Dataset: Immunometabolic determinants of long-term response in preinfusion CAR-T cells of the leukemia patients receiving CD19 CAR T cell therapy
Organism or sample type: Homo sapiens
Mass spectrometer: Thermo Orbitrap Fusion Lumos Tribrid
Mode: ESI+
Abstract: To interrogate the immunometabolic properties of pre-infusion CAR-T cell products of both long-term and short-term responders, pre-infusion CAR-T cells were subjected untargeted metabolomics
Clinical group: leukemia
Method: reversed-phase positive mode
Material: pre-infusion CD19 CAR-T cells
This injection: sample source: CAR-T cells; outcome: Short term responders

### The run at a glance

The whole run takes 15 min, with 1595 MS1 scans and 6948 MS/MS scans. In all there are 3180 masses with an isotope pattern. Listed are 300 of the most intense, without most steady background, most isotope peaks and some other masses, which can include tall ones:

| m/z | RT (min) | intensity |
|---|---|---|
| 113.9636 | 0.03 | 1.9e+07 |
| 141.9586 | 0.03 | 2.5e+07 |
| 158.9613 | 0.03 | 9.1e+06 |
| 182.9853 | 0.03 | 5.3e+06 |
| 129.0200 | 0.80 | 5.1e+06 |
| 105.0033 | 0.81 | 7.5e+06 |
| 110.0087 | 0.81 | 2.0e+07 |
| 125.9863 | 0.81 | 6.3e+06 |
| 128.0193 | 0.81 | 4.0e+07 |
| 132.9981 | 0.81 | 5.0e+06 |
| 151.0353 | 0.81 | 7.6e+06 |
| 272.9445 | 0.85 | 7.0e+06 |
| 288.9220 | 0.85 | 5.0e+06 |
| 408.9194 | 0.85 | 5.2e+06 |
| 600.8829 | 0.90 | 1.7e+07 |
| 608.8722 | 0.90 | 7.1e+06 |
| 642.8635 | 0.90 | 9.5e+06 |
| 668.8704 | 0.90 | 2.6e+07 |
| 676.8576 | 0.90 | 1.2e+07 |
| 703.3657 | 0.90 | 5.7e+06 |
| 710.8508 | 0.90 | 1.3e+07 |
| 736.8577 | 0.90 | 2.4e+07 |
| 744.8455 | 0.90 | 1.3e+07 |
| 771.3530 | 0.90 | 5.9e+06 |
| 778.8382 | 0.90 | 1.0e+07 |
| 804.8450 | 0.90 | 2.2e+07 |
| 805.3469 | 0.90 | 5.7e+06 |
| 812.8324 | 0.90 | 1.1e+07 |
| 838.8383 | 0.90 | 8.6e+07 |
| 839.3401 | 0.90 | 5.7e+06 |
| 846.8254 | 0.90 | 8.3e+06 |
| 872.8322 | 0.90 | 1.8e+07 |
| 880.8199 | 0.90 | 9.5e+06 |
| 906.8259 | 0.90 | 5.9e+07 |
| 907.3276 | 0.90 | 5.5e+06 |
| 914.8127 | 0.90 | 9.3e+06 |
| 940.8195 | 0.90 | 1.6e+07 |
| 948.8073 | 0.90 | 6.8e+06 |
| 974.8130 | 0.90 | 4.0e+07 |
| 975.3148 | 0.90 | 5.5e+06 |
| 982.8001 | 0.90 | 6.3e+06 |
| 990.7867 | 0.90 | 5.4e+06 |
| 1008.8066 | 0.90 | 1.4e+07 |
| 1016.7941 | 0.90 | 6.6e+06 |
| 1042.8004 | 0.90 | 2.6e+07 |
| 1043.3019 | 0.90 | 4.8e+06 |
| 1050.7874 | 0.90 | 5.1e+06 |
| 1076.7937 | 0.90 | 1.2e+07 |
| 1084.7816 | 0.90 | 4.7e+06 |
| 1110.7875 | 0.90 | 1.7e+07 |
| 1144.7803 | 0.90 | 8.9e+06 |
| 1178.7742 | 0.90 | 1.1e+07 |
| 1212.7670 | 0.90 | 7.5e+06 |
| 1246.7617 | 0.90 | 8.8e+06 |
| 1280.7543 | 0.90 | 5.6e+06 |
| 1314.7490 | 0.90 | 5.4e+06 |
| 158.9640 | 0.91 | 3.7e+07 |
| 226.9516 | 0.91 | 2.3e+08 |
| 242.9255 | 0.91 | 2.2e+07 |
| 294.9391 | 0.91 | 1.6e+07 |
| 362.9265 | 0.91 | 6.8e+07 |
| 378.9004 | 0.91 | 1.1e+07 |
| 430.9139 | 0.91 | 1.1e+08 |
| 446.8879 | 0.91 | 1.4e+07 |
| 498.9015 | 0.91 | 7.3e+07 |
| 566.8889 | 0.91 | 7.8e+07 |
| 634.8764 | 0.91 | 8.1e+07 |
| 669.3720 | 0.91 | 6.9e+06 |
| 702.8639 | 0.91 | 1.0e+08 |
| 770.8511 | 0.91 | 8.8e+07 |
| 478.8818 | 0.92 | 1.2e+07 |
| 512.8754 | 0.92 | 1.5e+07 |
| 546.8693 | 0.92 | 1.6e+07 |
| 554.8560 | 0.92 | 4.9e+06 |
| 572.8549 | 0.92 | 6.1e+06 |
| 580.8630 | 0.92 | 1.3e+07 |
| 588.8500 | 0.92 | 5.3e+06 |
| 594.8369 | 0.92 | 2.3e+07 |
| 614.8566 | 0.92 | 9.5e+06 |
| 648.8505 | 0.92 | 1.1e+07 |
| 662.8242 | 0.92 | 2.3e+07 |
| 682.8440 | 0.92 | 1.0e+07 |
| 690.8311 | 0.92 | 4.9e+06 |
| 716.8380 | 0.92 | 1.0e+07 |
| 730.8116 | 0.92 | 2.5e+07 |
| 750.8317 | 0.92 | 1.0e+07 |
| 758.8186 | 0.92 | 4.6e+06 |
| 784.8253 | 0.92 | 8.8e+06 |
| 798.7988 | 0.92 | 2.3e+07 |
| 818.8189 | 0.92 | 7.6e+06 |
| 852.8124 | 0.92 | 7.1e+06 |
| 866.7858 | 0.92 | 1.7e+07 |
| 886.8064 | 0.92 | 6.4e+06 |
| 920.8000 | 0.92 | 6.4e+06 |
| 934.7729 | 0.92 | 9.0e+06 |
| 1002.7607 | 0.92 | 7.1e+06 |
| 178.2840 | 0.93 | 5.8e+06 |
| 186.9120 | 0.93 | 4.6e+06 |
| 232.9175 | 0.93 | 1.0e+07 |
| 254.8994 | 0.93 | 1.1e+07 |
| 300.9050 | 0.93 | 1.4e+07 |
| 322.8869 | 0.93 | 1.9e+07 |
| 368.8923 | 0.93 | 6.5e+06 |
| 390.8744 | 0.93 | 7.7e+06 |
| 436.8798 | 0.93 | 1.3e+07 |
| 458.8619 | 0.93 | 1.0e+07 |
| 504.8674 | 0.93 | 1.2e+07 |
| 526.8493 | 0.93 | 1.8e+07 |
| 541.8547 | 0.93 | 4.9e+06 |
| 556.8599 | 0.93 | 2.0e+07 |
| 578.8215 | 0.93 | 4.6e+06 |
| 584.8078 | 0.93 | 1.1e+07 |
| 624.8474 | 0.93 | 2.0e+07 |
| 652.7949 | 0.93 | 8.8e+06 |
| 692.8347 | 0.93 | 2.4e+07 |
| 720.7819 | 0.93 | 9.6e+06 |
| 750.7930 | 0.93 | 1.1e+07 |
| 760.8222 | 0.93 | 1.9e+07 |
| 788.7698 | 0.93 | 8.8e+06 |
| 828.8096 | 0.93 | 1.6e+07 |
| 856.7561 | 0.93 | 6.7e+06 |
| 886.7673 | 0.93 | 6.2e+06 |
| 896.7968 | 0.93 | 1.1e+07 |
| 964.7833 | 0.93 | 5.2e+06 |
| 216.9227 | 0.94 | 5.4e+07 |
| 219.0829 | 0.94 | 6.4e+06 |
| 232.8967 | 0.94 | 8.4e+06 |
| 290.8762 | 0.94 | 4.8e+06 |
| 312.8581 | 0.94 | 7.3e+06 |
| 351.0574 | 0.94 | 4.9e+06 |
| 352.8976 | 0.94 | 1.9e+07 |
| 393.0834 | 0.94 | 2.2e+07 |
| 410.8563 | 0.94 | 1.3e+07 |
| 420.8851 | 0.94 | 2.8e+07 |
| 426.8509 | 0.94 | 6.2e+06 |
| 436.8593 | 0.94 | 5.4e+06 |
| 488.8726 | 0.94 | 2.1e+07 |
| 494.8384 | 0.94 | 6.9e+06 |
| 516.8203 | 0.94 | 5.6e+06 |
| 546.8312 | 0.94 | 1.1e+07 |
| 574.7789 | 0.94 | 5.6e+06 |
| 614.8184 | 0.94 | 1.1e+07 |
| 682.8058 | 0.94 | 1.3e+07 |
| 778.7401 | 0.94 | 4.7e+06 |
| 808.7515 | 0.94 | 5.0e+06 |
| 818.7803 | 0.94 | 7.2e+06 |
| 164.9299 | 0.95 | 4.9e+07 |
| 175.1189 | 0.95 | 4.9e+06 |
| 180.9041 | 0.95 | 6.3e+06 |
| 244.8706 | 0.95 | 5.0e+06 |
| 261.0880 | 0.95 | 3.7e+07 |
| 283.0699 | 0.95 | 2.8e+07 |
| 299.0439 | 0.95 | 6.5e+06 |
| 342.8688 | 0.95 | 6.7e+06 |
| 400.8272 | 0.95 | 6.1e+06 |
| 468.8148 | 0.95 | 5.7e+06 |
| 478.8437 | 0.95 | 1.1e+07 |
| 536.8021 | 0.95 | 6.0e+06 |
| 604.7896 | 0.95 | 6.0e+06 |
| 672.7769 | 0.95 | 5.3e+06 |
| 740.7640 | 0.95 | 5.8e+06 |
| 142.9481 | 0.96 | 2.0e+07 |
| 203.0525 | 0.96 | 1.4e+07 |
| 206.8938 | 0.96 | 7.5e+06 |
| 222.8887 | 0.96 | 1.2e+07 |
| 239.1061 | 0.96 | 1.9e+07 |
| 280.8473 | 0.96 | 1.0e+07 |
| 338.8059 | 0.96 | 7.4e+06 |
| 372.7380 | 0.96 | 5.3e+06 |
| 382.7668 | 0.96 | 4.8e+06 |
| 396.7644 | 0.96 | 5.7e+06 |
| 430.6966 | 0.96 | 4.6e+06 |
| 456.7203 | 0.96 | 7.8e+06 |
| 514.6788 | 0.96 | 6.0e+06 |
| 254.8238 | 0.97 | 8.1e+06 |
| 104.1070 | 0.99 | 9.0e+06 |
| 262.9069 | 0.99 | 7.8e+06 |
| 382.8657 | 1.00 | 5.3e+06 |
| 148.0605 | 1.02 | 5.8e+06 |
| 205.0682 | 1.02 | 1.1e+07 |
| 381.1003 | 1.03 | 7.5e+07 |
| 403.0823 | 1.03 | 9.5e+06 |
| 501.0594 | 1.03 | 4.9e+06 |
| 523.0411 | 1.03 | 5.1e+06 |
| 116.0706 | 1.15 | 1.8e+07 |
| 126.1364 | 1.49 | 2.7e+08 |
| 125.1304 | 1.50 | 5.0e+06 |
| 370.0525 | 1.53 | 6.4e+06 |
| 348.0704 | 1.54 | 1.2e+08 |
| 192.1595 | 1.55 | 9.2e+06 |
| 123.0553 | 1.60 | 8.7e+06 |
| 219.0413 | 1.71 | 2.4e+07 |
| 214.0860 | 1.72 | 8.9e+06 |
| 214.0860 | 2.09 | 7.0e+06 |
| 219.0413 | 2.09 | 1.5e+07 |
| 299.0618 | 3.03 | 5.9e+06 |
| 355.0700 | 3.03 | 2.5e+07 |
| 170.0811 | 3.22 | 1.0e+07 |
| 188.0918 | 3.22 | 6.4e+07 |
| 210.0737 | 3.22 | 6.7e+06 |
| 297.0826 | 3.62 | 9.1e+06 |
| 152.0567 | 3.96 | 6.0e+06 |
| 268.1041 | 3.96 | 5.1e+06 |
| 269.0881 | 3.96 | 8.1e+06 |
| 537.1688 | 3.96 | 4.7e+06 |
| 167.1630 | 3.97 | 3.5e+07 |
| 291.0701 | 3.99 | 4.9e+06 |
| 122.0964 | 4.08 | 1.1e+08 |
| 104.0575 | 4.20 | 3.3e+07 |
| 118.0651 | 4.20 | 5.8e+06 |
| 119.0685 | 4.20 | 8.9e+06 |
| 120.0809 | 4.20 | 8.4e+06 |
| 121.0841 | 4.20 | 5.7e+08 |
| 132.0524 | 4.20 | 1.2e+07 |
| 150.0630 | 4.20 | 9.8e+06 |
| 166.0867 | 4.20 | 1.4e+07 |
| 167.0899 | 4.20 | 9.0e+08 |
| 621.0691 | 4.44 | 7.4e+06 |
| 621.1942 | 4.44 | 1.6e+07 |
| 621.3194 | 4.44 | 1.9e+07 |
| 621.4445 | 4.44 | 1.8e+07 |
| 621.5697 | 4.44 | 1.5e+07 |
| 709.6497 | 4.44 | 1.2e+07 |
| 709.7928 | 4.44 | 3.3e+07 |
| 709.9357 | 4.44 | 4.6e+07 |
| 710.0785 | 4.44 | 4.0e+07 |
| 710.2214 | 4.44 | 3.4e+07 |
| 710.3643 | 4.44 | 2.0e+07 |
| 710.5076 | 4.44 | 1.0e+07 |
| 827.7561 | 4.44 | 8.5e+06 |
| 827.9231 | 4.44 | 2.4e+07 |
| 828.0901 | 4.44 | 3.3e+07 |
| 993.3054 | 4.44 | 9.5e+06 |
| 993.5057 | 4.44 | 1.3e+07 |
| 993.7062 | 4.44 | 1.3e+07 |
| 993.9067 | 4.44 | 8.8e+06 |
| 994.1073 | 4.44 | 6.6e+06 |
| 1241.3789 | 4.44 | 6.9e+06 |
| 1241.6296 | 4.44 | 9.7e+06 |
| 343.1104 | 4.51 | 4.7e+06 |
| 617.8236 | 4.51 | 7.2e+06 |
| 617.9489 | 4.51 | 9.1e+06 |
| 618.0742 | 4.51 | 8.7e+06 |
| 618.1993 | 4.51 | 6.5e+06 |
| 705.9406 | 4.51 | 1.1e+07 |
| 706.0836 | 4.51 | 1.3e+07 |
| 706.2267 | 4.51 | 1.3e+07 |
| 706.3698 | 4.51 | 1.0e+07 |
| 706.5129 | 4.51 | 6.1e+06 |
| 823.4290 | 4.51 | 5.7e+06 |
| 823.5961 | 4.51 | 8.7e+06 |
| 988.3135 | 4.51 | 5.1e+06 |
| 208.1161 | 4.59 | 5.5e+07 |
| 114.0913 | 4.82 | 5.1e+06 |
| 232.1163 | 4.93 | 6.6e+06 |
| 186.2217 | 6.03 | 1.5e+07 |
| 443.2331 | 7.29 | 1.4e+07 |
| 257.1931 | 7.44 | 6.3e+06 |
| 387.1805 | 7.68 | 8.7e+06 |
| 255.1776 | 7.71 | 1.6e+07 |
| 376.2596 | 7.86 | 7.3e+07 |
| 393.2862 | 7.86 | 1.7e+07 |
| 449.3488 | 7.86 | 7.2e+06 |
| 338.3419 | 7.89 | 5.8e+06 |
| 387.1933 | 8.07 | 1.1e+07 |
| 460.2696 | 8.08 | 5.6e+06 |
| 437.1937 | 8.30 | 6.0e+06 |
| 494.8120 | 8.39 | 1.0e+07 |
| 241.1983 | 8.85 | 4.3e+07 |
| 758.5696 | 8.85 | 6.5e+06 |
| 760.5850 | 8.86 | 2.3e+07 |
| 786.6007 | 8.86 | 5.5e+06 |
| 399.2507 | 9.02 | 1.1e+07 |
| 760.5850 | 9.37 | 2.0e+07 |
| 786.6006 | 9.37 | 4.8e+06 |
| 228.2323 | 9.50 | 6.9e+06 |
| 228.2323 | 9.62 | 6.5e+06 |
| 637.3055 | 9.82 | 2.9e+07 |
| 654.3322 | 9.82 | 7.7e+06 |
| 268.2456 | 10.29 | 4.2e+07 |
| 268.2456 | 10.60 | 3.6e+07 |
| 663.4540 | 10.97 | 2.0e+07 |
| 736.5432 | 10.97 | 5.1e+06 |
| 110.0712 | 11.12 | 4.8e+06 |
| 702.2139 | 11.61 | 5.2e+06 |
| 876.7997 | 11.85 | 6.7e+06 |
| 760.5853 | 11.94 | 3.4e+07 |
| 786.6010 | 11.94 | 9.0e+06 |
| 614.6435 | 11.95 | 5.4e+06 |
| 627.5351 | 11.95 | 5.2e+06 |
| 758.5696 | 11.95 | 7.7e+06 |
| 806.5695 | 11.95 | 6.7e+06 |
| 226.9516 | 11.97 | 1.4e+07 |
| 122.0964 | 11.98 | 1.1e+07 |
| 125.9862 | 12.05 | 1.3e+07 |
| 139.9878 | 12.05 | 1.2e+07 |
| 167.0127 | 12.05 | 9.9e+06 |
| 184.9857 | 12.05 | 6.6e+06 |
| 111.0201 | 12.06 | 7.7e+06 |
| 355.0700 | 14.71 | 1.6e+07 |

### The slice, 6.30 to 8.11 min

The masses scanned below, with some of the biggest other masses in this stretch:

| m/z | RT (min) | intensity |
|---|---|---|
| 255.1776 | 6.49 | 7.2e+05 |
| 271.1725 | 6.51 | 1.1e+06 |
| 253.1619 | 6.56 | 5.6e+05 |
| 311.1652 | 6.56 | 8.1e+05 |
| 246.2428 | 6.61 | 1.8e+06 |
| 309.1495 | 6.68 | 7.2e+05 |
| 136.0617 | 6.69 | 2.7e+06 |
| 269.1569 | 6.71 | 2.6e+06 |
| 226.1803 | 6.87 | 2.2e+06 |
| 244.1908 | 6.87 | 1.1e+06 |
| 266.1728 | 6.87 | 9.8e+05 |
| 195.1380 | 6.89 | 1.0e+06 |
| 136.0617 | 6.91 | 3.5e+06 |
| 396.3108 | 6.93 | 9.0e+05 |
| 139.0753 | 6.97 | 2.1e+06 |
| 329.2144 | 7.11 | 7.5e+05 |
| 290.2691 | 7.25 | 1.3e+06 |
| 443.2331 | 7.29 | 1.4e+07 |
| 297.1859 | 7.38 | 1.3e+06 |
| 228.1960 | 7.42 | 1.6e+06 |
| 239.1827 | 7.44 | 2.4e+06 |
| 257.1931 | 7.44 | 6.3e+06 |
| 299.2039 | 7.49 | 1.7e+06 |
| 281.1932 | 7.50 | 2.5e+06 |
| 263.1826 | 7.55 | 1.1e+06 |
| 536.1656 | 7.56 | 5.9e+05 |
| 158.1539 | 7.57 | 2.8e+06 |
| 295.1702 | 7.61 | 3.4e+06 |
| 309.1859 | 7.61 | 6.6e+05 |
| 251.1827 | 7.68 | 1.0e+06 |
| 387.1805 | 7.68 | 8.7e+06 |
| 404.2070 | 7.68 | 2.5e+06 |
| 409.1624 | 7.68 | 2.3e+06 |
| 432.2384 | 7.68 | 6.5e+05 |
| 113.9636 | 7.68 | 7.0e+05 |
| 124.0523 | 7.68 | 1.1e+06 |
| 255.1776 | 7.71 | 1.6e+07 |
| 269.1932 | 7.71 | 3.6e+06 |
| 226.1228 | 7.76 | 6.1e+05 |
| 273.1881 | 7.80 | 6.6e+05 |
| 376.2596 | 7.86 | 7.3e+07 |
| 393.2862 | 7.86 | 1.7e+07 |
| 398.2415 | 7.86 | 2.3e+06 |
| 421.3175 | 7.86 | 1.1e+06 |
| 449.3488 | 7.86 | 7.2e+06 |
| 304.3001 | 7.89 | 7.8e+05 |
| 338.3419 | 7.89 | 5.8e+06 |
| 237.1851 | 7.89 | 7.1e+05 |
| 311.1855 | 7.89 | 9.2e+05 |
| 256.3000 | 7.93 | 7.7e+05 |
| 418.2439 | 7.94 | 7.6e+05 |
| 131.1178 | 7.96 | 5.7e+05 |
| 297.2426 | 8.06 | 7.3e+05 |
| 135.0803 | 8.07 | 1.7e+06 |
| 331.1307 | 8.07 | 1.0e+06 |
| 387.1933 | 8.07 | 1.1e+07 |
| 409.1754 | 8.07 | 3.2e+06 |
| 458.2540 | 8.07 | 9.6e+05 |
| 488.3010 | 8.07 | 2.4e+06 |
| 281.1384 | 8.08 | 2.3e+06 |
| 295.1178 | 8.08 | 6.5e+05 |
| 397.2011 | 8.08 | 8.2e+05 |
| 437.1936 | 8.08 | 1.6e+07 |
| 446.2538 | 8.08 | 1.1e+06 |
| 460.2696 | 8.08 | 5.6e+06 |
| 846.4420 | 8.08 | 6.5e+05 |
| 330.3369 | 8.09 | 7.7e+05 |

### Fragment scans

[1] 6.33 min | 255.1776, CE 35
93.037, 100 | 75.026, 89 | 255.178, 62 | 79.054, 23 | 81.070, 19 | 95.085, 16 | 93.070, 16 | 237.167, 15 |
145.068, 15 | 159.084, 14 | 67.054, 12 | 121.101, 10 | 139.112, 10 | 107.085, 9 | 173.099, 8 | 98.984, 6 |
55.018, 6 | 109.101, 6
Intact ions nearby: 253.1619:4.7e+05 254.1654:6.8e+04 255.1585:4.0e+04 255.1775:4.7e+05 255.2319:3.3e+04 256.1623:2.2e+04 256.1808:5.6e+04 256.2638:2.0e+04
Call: Mass differences fit H2O to 237.167. Low-mass fragments fit 95.085 C7H11+, 93.070 C7H9+, 81.070 C6H9+, 79.054 C6H7+, 67.054 C5H7+. Tentative formulas, best first: C15H27OS+ 0.84.

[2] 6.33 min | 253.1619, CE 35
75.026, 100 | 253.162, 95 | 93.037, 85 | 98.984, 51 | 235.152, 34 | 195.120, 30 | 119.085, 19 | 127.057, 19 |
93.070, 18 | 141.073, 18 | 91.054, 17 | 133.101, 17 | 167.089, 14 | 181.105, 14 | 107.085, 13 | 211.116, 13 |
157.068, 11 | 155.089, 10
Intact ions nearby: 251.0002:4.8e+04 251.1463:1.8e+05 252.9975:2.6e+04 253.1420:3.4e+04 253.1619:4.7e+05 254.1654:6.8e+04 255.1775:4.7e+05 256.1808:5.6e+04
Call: Mass differences fit H2O to 235.152, C3H6 to 211.116. Low-mass fragments fit 133.101 C10H13+, 119.085 C9H11+, 107.085 C8H11+, 93.070 C7H9+, 91.054 C7H7+. Possible markers: 91.054 (benzyl or tropylium).

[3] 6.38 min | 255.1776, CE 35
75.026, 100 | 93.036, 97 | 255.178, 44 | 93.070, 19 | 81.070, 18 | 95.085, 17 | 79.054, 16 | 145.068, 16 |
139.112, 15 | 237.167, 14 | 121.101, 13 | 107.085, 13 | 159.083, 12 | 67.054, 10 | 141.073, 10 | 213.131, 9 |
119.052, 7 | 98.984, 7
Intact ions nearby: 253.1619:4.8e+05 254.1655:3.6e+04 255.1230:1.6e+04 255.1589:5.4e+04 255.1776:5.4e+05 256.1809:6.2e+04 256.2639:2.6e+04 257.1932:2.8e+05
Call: Mass differences fit H2O to 237.167. Low-mass fragments fit 139.112 C9H15O+, 95.085 C7H11+, 93.070 C7H9+, 81.070 C6H9+, 79.054 C6H7+. Tentative formulas, best first: C15H27OS+ 0.86.

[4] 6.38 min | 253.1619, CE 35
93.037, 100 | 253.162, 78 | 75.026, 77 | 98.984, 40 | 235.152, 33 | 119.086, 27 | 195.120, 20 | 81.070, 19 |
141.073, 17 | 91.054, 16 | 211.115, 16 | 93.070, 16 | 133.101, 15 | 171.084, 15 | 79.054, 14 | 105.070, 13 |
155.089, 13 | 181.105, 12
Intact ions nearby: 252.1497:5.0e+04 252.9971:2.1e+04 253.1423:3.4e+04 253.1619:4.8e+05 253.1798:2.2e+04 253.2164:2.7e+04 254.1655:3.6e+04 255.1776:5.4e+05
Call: Mass differences fit H2O to 235.152, C3H6 to 211.115. Low-mass fragments fit 133.101 C10H13+, 119.086 C9H11+, 93.070 C7H9+, 91.054 C7H7+, 81.070 C6H9+. Possible markers: 91.054 (benzyl or tropylium).

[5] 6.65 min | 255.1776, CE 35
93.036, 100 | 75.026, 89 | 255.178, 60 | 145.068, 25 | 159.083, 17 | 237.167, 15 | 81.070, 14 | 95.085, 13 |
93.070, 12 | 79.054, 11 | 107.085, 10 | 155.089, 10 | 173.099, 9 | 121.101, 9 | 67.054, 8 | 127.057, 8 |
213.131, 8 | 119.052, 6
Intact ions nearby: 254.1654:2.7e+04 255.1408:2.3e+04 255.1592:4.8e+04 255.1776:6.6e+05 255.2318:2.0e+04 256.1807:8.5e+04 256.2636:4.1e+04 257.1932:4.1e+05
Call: The ion is best explained as C15H27OS+.

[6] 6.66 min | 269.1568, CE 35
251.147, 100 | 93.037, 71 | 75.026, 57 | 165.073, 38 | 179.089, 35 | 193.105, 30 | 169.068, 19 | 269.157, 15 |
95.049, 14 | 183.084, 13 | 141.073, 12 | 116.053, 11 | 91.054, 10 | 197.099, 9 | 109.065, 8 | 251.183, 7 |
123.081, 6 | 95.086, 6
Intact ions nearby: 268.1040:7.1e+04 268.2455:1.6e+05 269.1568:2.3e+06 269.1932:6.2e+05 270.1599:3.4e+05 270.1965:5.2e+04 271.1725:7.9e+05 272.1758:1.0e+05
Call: Precursor ion composition C15H25O2S+; no structure assigned.

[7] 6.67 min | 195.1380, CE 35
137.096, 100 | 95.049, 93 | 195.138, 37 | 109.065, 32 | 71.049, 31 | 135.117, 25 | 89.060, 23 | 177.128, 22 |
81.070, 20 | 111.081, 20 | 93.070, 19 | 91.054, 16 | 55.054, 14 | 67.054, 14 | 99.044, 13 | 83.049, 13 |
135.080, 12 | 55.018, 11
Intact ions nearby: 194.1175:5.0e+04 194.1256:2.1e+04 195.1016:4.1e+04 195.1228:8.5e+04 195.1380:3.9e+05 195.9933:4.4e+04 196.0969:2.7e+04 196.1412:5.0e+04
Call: The ion is C12H19O2+. Confidence 1.00.

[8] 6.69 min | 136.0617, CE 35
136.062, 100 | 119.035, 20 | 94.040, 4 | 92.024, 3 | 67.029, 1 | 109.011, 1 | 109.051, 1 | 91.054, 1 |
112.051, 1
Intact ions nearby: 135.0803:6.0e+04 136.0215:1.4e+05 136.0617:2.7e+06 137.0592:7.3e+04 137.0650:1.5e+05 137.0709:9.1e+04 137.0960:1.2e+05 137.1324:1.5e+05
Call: C5H5N5, seen as [M+H]+. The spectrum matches Adenine, Nc1ncnc2[nH]cnc12 (MSI level 2). Class: Imidazopyrimidines.

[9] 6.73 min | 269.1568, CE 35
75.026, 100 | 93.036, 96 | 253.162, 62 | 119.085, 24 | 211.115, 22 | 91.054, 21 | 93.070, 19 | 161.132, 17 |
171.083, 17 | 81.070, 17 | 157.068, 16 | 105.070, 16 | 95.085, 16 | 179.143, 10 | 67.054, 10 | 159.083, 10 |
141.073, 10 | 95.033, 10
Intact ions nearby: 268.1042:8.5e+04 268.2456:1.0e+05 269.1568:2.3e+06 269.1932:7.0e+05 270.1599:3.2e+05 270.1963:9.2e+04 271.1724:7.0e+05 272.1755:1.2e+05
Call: The ion is best explained as C15H25O2S+.

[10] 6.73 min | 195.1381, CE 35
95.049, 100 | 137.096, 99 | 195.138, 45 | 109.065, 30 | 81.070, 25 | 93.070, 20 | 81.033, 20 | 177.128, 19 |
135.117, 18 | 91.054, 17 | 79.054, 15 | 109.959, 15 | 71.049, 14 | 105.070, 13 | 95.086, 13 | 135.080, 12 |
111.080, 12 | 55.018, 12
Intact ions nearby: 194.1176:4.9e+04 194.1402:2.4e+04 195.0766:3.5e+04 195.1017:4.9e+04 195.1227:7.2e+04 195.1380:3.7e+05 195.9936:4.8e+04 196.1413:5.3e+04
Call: The ion is C12H19O2+. Confidence 1.00.

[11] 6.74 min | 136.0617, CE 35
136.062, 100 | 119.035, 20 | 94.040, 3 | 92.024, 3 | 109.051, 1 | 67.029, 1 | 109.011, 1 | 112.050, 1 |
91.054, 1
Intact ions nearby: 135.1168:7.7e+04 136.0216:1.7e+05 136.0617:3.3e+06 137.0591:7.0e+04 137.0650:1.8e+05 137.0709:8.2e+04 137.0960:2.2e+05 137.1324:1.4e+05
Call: Putatively Adenine (C5H5N5, [M+H]+): Nc1ncnc2[nH]cnc12. Class: Organoheterocyclic compounds / Imidazopyrimidines.

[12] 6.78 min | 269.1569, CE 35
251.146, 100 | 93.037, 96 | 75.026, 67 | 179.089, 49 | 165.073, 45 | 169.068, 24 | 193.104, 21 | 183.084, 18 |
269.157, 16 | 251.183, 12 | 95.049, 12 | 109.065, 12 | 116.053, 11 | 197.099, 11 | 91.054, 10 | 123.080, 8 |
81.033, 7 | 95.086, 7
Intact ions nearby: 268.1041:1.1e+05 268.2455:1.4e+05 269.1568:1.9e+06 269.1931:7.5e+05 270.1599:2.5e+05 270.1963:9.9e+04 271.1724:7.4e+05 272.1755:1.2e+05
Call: The ion is best explained as C15H25O2S+.

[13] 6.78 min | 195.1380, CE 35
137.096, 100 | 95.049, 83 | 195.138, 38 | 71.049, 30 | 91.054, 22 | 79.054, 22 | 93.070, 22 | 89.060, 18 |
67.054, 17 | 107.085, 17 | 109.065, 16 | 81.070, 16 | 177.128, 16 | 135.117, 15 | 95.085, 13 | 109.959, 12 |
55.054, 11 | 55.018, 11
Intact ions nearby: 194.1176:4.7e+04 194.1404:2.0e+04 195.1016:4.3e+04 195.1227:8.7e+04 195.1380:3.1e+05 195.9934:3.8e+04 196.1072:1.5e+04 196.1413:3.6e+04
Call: The ion is C12H19O2+. Confidence 1.00.

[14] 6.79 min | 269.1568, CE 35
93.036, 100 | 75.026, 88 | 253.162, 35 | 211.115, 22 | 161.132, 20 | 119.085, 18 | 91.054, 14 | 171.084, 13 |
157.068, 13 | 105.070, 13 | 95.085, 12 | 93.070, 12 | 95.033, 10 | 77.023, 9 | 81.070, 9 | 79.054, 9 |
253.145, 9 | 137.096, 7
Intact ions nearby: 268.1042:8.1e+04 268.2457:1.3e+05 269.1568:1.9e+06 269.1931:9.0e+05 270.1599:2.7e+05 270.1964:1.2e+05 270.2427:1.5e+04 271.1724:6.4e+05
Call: The ion is best explained as C15H25O2S+.

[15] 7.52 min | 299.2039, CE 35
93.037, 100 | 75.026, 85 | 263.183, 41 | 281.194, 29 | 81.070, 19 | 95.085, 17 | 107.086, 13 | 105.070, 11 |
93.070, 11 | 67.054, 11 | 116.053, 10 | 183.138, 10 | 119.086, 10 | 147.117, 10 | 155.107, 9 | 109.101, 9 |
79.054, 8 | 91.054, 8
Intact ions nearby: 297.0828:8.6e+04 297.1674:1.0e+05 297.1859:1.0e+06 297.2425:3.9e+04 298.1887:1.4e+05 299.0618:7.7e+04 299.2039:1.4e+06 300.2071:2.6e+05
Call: Mass differences fit H2O to 281.194, 2 H2O to 263.183. Best ion formula, uncertain: C17H31O2S+. Confidence 0.51.

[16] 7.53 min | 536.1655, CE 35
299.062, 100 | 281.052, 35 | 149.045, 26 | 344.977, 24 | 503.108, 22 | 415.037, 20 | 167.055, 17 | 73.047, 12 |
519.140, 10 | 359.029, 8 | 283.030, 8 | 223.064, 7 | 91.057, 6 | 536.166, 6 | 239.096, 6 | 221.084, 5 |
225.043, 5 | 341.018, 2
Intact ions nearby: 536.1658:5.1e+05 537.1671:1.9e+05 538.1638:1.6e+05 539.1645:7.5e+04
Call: Mass differences fit NH3 to 519.140. Low-mass fragments fit 149.045 C5H9O5+.

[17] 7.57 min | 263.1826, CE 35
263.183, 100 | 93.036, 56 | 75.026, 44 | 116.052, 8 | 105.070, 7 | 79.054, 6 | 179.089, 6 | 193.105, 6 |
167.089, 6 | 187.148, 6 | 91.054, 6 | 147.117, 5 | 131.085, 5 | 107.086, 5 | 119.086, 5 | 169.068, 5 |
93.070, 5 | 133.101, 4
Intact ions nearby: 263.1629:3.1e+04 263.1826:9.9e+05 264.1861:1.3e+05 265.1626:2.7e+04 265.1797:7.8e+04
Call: Appears at about the same time as scan 15, and together they fit one molecule, C17H30O2S, as [M+H]+ there and [M+H-2H2O]+ here. From this scan alone: Low-mass fragments fit 147.117 C11H15+, 131.085 C10H11+, 105.070 C8H9+, 91.054 C7H7+, 79.054 C6H7+.

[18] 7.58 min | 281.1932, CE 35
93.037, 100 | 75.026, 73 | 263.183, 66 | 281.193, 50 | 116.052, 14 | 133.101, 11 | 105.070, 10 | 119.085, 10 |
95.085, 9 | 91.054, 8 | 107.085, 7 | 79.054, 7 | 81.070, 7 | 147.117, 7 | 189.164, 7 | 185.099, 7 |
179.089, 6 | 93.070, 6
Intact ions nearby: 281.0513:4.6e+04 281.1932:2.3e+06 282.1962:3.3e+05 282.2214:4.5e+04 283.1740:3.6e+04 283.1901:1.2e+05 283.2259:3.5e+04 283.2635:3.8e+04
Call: Comes out with scan 15, and together they fit one molecule, C17H30O2S, as [M+H]+ there and [M+H-H2O]+ here. Without that clue: Mass differences fit H2O to 263.183. Low-mass fragments fit 133.101 C10H13+, 119.085 C9H11+, 105.070 C8H9+, 95.085 C7H11+, 91.054 C7H7+. Tentative formulas, best first: C17H29OS+ 0.54.

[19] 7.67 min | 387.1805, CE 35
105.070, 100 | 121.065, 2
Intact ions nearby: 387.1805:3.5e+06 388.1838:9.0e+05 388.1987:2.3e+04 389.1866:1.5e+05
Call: [M+H]+ of C22H26O6; best candidate, uncertain: Cc1ccc(C2OC3COC(c4ccc(C)cc4)OC3C(C(O)CO)O2)cc1. Confidence 0.66.
Chance of each structure for C22H26O6 [M+H]+:
- Cc1ccc(C2OC3COC(c4ccc(C)cc4)OC3C(C(O)CO)O2)cc1 0.66
- Cc1ccccc1C1OC2COC(c3ccccc3C)OC2C(C(O)CO)O1 0.03
- not listed 0.31

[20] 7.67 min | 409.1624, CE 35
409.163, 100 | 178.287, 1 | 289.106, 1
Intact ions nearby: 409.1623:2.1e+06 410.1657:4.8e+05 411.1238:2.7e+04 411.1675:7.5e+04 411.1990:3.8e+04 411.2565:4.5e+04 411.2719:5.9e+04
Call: Comes out with scan 19, and together they fit one molecule, C22H26O6, as [M+H]+ there and [M+Na]+ here. So this ion is probably C22H26NaO6+.

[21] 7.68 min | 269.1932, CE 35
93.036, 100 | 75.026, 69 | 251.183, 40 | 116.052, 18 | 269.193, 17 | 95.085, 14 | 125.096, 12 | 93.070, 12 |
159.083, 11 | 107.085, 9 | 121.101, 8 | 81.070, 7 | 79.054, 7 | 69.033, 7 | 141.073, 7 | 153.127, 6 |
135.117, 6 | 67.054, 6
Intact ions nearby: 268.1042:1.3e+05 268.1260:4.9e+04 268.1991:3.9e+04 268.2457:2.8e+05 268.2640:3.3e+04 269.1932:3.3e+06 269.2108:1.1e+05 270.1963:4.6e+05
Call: Mass differences fit H2O to 251.183. Low-mass fragments fit 125.096 C8H13O+, 121.101 C9H13+, 107.085 C8H11+, 95.085 C7H11+, 93.070 C7H9+. Tentative formulas, best first: C16H29OS+ 0.87.

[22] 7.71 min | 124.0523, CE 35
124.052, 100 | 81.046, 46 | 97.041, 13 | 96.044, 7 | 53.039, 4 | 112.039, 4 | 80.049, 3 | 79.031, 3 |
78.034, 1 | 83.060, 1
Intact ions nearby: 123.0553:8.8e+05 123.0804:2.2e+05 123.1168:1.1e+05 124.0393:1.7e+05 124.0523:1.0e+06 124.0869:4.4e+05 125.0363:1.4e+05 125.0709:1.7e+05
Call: Mass differences fit HCN to 97.041, HNCO to 81.046. Low-mass fragments fit 96.044 C5H6NO+, 80.049 C5H6N+, 53.039 C4H5+. Tentative formulas, best first: C3H11NO2P+ 0.27.

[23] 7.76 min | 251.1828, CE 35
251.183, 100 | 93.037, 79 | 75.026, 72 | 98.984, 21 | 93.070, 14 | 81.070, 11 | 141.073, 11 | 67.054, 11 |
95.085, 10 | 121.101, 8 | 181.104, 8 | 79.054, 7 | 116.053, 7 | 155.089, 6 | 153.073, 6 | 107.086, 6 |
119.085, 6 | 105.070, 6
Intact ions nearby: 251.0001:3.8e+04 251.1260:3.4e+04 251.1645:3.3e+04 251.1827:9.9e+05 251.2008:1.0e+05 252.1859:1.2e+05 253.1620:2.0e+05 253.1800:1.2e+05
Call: Low-mass fragments fit 121.101 C9H13+, 95.085 C7H11+, 93.070 C7H9+, 81.070 C6H9+, 67.054 C5H7+.

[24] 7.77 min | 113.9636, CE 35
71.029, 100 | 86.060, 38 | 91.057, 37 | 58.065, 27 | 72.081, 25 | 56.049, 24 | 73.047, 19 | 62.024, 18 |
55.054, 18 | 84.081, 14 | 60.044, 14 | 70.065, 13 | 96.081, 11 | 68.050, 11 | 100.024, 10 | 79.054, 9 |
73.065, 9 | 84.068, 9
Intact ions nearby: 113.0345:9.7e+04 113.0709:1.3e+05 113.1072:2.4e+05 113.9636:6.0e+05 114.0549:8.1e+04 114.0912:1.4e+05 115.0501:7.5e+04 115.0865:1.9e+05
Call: Unknown.

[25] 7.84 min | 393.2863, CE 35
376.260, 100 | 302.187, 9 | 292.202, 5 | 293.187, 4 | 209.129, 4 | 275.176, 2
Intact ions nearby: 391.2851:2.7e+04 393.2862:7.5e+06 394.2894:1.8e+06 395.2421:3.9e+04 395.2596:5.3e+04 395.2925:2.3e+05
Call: Mass differences fit NH3 to 376.260. [M+NH4]+ of C21H33N3O3; best candidate, uncertain: CC(C)(C)C(=O)Nc1cc(NC(=O)C(C)(C)C)cc(NC(=O)C(C)(C)C)c1. Confidence 0.66. Class: Benzene and substituted derivatives.
Chance of each structure for C21H33N3O3 [M+NH4]+:
- CC(C)(C)C(=O)Nc1cc(NC(=O)C(C)(C)C)cc(NC(=O)C(C)(C)C)c1 0.66
- N-[3,5-bis(2-methylbutanoylamino)phenyl]-2-methylbutanamide, CCC(C)C(=O)Nc1cc(NC(=O)C(C)CC)cc(NC(=O)C(C)CC)c1 0.05
- not listed 0.29

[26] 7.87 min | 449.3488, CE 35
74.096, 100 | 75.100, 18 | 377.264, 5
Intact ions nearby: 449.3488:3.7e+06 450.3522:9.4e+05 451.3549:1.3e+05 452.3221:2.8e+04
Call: Low-mass fragments fit 74.096 C4H12N+. Tentative formulas, best first: C25H45N4O3+ 0.46.

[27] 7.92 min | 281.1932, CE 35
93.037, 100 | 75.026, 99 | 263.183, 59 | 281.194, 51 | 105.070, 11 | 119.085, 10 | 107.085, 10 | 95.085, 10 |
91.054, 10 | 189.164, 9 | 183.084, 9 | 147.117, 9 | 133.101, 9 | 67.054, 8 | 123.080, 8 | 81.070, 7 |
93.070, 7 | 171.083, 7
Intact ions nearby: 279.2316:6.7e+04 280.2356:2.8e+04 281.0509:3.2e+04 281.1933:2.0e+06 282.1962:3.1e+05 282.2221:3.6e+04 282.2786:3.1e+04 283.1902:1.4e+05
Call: This mass peaks at the same time as that of scan 15, and the two masses fit one molecule, C17H30O2S, as [M+H]+ there and [M+H-H2O]+ here. Without that clue: Mass differences fit H2O to 263.183. Low-mass fragments fit 119.085 C9H11+, 107.085 C8H11+, 105.070 C8H9+, 95.085 C7H11+, 91.054 C7H7+. Tentative formulas, best first: C17H29OS+ 0.53.

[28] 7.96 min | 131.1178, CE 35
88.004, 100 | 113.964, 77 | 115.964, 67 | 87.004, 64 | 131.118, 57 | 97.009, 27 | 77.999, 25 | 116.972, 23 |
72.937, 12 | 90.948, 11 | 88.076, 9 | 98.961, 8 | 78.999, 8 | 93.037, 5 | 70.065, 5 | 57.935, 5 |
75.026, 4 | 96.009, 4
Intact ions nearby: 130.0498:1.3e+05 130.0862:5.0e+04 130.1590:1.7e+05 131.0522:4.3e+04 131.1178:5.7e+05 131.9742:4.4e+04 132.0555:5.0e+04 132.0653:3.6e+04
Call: Best ion formula, uncertain: C6H15N2O+. Some main peaks are unassigned, so the spectrum may be mixed.

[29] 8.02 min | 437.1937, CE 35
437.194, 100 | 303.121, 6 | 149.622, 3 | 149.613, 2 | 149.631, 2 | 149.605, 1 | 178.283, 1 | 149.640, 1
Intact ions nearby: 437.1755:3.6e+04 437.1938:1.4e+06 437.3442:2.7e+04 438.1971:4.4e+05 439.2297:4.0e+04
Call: The ion is C24H30NaO6+. A better scan would help confirm this.

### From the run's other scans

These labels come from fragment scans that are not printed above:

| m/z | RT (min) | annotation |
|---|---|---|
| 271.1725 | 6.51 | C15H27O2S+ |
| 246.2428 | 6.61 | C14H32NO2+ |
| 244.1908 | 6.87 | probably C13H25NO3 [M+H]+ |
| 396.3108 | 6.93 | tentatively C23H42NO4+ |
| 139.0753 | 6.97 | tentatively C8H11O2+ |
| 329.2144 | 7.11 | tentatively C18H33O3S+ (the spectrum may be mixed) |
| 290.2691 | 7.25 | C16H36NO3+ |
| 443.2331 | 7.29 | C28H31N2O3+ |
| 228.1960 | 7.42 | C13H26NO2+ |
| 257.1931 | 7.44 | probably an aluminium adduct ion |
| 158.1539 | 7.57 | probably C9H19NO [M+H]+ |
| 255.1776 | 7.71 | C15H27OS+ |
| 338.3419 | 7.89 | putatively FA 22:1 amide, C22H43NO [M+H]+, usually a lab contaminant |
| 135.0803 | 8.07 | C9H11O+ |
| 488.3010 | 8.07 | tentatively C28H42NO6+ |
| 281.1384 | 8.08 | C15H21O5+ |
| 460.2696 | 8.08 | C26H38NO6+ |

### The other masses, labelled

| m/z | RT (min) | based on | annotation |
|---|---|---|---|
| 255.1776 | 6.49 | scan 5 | C15H27OS+ |
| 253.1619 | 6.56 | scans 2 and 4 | no label |
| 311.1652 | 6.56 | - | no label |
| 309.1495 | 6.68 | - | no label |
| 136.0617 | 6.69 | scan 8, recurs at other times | putatively Adenine, C5H5N5 [M+H]+ (perhaps background, or a peak's tail) |
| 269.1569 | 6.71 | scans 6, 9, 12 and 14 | C15H25O2S+ |
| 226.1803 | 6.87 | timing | probably [M+H-H2O]+ of the molecule that gives 244.1908 (C13H25NO3) |
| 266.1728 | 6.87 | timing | probably [M+Na]+ of the molecule that gives 244.1908 (C13H25NO3) |
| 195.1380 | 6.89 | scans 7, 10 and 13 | C12H19O2+ |
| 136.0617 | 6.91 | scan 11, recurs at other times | putatively Adenine, C5H5N5 [M+H]+ (perhaps background, or a peak's tail) |
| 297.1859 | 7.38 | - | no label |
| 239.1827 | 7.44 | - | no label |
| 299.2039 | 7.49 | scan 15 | tentatively C17H31O2S+, which with 281.1932 and 263.1826 fits [M+H]+ of C17H30O2S |
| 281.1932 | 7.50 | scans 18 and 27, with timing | probably [M+H-H2O]+ of the molecule that gives 299.2039 (tentatively C17H30O2S) |
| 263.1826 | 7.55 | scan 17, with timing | probably [M+H-2H2O]+ of the molecule that gives 299.2039 (tentatively C17H30O2S) |
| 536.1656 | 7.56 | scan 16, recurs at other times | no label (perhaps background, or a peak's tail) |
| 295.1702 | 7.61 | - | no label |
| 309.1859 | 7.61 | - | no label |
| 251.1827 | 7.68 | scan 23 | no label |
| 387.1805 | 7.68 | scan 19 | tentatively Cc1ccc(C2OC3COC(c4ccc(C)cc4)OC3C(C(O)CO)O2)cc1, C22H26O6 [M+H]+ |
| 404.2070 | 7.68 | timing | probably [M+NH4]+ of the molecule that gives 387.1805 (C22H26O6) |
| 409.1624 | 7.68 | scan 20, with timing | probably [M+Na]+ of the molecule that gives 387.1805 (C22H26O6) |
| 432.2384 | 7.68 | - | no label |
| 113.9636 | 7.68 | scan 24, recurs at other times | no label (perhaps background, or a peak's tail) |
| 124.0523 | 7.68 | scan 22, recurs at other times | no label (perhaps background, or a peak's tail) |
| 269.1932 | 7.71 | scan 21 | no label |
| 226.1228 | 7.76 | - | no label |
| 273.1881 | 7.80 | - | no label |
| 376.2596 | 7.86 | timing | probably [M+H]+ of the molecule that gives 393.2862 (C21H33N3O3), usually a lab contaminant |
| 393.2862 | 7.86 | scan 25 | tentatively CC(C)(C)C(=O)Nc1cc(NC(=O)C(C)(C)C)cc(NC(=O)C(C)(C)C)c1, C21H33N3O3 [M+NH4]+, usually a lab contaminant |
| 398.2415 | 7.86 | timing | probably [M+Na]+ of the molecule that gives 393.2862 (C21H33N3O3), usually a lab contaminant |
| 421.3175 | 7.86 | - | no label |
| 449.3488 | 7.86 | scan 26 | no label |
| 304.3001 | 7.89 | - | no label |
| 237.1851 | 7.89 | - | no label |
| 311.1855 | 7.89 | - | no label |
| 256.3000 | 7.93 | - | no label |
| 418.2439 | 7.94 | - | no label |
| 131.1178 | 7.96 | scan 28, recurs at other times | tentatively C6H15N2O+ (the spectrum may be mixed) (perhaps background, or a peak's tail) |
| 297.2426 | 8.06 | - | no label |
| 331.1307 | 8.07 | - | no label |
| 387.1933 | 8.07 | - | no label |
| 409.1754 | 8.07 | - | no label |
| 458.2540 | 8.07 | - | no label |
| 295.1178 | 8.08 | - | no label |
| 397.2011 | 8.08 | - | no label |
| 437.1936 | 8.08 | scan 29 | probably C24H30NaO6+ |
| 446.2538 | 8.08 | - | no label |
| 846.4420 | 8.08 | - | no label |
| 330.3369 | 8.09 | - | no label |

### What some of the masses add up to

- At 6.87 min, 3 masses probably come from one molecule, C13H25NO3: 244.1908 [M+H]+, 266.1728 [M+Na]+ and 226.1803 [M+H-H2O]+.
- At 7.49 min, 3 masses probably come from one molecule, C17H30O2S: 299.2039 [M+H]+, 281.1932 [M+H-H2O]+ and 263.1826 [M+H-2H2O]+.
- At 7.68 min, 3 masses probably come from one molecule, tentatively Cc1ccc(C2OC3COC(c4ccc(C)cc4)OC3C(C(O)CO)O2)cc1 (C22H26O6): 387.1805 [M+H]+, 409.1624 [M+Na]+ and 404.2070 [M+NH4]+.
- At 7.86 min, 3 masses probably come from one molecule, tentatively CC(C)(C)C(=O)Nc1cc(NC(=O)C(C)(C)C)cc(NC(=O)C(C)(C)C)c1 (C21H33N3O3), usually a lab contaminant: 393.2862 [M+NH4]+, 376.2596 [M+H]+ and 398.2415 [M+Na]+.